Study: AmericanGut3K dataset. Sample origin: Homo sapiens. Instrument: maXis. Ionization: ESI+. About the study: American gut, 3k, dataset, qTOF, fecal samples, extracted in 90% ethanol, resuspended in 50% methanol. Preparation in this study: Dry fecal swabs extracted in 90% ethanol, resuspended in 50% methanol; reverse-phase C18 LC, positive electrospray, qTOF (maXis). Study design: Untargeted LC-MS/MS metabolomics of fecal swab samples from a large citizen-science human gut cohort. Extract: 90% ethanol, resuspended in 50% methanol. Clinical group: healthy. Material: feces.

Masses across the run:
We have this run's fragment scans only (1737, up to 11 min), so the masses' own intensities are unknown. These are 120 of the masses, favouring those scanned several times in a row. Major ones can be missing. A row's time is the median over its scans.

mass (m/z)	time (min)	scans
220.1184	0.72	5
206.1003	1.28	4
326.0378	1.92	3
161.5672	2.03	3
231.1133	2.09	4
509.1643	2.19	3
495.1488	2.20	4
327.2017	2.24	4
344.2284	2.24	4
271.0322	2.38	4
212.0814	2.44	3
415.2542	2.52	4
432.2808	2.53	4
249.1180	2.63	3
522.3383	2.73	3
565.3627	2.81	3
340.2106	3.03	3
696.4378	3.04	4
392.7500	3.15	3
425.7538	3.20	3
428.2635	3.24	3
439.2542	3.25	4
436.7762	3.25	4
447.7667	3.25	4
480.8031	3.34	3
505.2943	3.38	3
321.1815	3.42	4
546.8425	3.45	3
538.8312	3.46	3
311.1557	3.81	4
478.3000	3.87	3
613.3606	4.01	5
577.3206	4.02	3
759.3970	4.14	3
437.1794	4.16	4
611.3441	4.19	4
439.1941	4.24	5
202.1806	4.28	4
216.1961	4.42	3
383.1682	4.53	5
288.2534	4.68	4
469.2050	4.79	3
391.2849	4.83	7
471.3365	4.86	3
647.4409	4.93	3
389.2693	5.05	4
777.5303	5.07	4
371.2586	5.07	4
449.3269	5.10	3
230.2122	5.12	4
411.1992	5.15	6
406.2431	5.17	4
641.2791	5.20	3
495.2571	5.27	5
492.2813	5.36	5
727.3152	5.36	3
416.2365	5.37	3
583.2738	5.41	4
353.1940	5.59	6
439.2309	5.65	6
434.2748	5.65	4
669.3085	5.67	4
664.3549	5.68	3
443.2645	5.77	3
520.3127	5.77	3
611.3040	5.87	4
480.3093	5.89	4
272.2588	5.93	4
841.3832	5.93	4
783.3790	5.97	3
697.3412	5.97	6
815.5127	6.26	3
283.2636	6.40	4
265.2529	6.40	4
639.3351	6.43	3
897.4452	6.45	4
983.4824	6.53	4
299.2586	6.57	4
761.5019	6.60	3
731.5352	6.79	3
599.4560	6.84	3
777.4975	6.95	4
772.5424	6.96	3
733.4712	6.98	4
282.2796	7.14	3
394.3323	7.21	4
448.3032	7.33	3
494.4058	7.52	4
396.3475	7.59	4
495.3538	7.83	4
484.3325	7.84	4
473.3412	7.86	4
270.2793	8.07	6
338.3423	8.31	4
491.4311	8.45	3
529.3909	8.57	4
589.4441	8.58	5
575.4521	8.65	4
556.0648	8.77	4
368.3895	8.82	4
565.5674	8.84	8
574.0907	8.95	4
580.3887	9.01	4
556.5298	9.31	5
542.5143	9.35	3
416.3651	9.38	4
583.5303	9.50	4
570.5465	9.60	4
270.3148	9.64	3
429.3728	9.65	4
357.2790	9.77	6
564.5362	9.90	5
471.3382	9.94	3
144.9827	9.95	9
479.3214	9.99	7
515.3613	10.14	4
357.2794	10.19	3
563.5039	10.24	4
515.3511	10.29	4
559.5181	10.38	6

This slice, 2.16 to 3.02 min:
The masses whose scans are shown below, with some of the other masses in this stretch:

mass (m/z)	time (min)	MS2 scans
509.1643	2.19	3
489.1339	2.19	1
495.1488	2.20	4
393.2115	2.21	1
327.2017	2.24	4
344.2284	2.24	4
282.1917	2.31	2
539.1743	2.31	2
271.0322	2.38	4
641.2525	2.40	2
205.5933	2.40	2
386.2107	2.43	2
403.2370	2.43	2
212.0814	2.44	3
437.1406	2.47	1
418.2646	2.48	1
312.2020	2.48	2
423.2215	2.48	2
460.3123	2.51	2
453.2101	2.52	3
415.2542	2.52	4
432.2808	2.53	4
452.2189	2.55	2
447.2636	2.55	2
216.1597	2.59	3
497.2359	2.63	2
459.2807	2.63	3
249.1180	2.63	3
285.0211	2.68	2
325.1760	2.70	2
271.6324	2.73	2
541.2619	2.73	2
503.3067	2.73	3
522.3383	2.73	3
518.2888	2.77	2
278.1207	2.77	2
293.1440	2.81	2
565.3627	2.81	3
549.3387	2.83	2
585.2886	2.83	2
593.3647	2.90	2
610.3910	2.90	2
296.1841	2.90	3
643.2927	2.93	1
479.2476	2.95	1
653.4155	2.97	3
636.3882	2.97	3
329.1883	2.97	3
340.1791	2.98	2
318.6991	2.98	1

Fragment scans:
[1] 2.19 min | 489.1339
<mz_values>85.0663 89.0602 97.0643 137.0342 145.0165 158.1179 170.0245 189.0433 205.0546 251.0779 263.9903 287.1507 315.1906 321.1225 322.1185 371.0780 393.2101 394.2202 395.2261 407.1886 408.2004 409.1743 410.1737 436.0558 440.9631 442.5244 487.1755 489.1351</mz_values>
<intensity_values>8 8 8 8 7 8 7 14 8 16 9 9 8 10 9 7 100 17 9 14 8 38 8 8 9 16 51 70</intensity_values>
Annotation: Small ions: 158.1179 C8H16NO2+, 89.0602 C4H9O2+. No confident formula. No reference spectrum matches.

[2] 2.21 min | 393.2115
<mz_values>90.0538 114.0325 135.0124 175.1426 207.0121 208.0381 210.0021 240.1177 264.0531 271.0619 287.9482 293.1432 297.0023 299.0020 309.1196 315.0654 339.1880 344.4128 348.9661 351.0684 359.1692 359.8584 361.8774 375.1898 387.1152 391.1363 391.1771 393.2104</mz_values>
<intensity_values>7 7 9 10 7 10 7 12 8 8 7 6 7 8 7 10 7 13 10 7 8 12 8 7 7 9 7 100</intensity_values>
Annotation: The ion is C17H30N4NaO5+. Another ion of the same compound would help confirm this.

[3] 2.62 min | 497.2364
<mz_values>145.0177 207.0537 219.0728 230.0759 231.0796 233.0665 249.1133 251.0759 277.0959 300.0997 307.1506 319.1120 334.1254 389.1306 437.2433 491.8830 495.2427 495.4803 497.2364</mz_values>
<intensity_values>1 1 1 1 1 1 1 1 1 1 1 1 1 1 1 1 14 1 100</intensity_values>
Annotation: The ion is C20H42KO11+. Another ion of the same compound would help confirm this.

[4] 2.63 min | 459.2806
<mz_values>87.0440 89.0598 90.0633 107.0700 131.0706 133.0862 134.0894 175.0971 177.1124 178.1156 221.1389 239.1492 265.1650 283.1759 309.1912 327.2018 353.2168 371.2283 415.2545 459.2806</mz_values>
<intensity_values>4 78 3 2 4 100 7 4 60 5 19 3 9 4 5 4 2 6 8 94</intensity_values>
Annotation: Fragments: 265.1650 C12H25O6+, 221.1389 C10H21O5+, 177.1124 C8H17O4+, 89.0598 C4H9O2+. [M+H]+ of decaethylene glycol (C20H42O11); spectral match. OCCOCCOCCOCCOCCOCCOCCOCCOCCOCCO. Belongs to Organic oxygen compounds / Organooxygen compounds.

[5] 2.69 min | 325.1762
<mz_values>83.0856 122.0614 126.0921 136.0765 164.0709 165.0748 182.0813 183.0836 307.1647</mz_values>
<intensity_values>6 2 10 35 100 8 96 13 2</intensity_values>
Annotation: C16H25N2O5+; most likely C16H24N2O5 as [M+H]+. No structure assigned. This scan alone may not settle the call.

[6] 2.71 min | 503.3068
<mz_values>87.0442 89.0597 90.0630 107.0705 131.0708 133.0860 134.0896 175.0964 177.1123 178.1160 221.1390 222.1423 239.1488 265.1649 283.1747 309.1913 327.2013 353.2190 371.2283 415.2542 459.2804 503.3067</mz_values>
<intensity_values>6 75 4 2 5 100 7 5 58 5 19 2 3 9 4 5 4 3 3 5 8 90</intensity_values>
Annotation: Fragments: 265.1649 C12H25O6+, 221.1390 C10H21O5+, 177.1123 C8H17O4+, 89.0597 C4H9O2+. Level 2: undecaethylene glycol | C22H46O12 | [M+H]+ | C(CO)OCCOCCOCCOCCOCCOCCOCCOCCOCCOCCO. Belongs to Organic oxygen compounds > Organooxygen compounds.

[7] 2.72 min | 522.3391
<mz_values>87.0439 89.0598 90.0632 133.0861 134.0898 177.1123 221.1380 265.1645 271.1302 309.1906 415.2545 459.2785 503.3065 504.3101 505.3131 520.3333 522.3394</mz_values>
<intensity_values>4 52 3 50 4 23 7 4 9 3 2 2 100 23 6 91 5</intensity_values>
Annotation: Small ions: 89.0598 C4H9O2+. No confident formula. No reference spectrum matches.

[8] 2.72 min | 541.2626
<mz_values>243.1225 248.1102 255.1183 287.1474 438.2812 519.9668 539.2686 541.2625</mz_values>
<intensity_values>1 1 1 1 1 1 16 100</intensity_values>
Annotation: Appears at about the same time as scan 6, and the two masses fit one molecule, C22H46O12, as [M+H]+ there and [M+K]+ here. So this ion is probably C22H46KO12+.

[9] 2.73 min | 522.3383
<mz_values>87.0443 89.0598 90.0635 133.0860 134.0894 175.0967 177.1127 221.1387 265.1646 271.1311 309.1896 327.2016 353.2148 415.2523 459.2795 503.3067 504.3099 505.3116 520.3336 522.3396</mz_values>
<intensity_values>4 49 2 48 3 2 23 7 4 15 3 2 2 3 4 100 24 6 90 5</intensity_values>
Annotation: Small ions: 89.0598 C4H9O2+. No confident formula. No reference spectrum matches.

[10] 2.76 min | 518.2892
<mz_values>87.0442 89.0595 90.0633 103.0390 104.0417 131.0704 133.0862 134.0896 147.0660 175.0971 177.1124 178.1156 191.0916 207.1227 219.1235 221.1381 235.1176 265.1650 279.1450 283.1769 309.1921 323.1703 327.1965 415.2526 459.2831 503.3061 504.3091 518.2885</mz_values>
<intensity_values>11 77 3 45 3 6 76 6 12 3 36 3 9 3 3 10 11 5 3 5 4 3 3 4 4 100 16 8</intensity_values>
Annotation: Small ions: 131.0704 C6H11O3+, 103.0390 C4H7O3+, 89.0595 C4H9O2+, 87.0442 C4H7O2+. No confident formula. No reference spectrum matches.

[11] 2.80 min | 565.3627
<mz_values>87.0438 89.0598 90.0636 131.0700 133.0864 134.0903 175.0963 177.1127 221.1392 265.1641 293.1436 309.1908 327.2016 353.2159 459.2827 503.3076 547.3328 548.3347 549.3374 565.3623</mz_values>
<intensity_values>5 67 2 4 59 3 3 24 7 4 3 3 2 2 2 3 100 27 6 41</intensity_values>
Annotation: Small ions: 89.0598 C4H9O2+. No confident formula. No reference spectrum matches.

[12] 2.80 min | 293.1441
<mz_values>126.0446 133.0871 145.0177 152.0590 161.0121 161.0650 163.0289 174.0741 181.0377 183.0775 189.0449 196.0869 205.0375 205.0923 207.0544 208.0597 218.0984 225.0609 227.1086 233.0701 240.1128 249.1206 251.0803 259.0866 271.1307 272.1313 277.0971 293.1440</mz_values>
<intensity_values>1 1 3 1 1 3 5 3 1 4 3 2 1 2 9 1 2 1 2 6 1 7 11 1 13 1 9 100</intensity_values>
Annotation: Probably not a sample metabolite as such: calcium adduct ion, CaC15H25O3+.

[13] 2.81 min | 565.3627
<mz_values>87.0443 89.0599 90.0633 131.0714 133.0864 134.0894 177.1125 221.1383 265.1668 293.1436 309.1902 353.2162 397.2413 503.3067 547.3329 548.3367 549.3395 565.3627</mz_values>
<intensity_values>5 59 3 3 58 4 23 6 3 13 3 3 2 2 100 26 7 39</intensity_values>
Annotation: Small ions: 89.0599 C4H9O2+. No confident formula. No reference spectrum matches.

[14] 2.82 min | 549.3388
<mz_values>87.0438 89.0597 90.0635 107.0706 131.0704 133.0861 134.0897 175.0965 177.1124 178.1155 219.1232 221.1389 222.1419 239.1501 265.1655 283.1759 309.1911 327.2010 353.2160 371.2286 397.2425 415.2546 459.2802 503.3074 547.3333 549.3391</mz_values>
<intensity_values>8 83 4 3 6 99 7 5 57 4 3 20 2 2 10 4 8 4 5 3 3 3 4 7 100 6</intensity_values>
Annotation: Small ions: 131.0704 C6H11O3+, 89.0597 C4H9O2+, 87.0438 C4H7O2+. No confident formula. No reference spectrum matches.

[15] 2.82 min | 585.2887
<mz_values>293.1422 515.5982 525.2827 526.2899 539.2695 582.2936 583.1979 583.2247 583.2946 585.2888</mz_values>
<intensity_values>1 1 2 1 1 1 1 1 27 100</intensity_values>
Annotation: Ion formula probably C24H50KO13+. This scan alone may not settle the call.

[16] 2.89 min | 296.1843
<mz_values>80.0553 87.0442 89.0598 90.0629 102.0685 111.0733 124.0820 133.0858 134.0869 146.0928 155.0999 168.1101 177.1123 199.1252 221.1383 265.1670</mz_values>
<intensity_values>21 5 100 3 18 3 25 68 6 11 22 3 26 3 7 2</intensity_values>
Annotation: Small ions: 146.0928 C5H12N3O2+, 89.0598 C4H9O2+. No confident formula. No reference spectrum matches.

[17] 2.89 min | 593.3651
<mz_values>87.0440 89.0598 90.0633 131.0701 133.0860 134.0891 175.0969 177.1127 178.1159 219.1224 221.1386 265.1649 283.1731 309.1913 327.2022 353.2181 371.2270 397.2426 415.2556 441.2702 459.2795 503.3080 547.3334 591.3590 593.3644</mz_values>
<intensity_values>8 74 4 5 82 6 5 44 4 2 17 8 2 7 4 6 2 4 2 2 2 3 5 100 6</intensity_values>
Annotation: Small ions: 131.0701 C6H11O3+, 89.0598 C4H9O2+, 87.0440 C4H7O2+. No confident formula. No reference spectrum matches.

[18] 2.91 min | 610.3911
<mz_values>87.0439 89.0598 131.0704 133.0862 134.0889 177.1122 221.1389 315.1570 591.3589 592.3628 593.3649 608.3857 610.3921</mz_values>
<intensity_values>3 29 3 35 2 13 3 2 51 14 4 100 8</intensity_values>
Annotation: Small ions: 89.0598 C4H9O2+. No confident formula. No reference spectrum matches.

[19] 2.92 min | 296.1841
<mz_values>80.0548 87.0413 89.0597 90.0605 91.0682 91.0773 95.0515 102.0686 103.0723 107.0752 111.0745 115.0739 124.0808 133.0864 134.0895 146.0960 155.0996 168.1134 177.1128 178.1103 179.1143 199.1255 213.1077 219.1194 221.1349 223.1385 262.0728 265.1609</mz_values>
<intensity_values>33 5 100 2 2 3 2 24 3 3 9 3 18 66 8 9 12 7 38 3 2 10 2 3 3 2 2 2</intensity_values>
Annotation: Small ions: 89.0597 C4H9O2+. No confident formula. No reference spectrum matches.

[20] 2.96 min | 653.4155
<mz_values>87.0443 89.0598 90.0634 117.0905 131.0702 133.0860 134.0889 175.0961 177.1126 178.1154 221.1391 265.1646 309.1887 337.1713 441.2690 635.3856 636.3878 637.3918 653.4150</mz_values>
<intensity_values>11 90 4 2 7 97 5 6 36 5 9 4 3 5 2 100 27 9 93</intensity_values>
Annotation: Small ions: 131.0702 C6H11O3+, 89.0598 C4H9O2+, 87.0443 C4H7O2+. No confident formula. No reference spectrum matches.

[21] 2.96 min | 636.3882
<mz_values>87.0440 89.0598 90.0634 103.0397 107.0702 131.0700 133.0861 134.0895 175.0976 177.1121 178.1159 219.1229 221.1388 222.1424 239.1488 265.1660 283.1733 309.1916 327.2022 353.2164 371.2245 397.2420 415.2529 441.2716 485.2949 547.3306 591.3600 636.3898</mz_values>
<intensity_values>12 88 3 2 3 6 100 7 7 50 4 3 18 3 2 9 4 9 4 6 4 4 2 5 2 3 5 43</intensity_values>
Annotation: Small ions: 131.0700 C6H11O3+, 89.0598 C4H9O2+, 87.0440 C4H7O2+. No confident formula. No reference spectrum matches.

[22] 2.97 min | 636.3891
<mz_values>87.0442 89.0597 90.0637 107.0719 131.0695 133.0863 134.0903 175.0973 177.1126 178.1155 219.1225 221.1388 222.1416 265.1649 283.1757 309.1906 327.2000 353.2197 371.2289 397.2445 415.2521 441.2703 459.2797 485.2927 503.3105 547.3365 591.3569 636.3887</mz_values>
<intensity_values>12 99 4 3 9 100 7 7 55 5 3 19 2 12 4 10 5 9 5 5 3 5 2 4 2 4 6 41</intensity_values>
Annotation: Small ions: 89.0597 C4H9O2+, 87.0442 C4H7O2+. No confident formula. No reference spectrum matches.

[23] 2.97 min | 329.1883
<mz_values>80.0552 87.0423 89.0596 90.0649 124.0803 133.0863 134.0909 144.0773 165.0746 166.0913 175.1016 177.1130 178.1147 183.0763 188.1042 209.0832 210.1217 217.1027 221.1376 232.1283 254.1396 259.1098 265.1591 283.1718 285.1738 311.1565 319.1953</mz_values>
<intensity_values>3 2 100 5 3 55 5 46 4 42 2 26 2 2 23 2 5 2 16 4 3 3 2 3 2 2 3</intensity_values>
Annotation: Small ions: 89.0596 C4H9O2+. No confident formula. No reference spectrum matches.

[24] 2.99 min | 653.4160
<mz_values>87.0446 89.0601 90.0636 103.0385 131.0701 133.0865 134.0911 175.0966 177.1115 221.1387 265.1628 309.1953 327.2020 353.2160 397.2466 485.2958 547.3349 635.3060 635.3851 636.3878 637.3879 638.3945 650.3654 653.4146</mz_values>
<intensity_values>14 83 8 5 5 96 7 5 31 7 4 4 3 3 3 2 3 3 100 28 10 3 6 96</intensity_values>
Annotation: Small ions: 131.0701 C6H11O3+, 89.0601 C4H9O2+, 87.0446 C4H7O2+. No confident formula. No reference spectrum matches.

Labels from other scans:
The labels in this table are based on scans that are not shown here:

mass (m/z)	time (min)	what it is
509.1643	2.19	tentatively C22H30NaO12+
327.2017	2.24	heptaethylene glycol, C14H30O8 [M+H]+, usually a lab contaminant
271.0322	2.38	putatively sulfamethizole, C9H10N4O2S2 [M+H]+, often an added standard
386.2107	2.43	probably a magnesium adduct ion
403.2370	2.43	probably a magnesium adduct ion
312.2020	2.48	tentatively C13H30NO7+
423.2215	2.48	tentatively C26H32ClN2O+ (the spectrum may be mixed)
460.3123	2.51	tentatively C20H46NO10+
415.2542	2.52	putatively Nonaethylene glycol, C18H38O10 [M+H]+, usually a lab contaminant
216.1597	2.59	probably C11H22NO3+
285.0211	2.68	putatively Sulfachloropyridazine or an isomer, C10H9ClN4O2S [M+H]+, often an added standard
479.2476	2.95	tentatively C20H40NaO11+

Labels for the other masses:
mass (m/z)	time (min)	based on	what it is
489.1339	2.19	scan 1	unassigned
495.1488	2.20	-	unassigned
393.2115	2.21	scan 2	probably C17H30N4NaO5+
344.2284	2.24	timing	probably [M+NH4]+ of the molecule that gives 327.2017 (heptaethylene glycol), usually a lab contaminant
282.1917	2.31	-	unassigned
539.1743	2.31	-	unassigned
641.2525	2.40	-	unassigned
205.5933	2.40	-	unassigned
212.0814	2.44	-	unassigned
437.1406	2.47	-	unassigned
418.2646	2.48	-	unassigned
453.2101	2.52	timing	probably [M+K]+ of the molecule that gives 415.2542 (putatively Nonaethylene glycol), usually a lab contaminant
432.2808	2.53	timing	probably [M+NH4]+ of the molecule that gives 415.2542 (putatively Nonaethylene glycol), usually a lab contaminant
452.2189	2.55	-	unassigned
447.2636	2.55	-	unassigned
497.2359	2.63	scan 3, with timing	probably [M+K]+ of the molecule that gives 459.2807 (putatively decaethylene glycol), usually a lab contaminant
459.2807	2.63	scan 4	putatively decaethylene glycol, C20H42O11 [M+H]+, usually a lab contaminant
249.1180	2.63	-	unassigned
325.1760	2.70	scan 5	probably C16H24N2O5 [M+H]+
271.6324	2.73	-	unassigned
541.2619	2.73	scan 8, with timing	probably [M+K]+ of the molecule that gives 503.3067 (putatively undecaethylene glycol), usually a lab contaminant
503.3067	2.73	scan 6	putatively undecaethylene glycol, C22H46O12 [M+H]+, usually a lab contaminant
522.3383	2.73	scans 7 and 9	unassigned
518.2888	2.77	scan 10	unassigned
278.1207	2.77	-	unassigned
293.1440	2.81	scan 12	probably a calcium adduct ion
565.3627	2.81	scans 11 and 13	unassigned
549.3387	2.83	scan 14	unassigned
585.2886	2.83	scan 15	tentatively C24H50KO13+
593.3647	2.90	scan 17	unassigned
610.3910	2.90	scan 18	unassigned
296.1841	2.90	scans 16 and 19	unassigned
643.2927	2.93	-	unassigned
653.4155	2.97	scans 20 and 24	unassigned
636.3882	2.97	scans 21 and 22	unassigned
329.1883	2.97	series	likely a PEG-type polymer or detergent, in a series 44.026 Da apart in neutral mass
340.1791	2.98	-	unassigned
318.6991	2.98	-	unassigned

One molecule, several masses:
- At 2.24 min, 2 masses probably come from one molecule, heptaethylene glycol (C14H30O8), usually a lab contaminant: 327.2017 [M+H]+ and 344.2284 [M+NH4]+.
- At 2.52 min, 3 masses probably come from one molecule, putatively Nonaethylene glycol (C18H38O10), usually a lab contaminant: 415.2542 [M+H]+, 432.2808 [M+NH4]+ and 453.2101 [M+K]+.
- At 2.63 min, 2 masses probably come from one molecule, putatively decaethylene glycol (C20H42O11), usually a lab contaminant: 459.2807 [M+H]+ and 497.2359 [M+K]+.
- At 2.73 min, 2 masses probably come from one molecule, putatively undecaethylene glycol (C22H46O12), usually a lab contaminant: 503.3067 [M+H]+ and 541.2619 [M+K]+.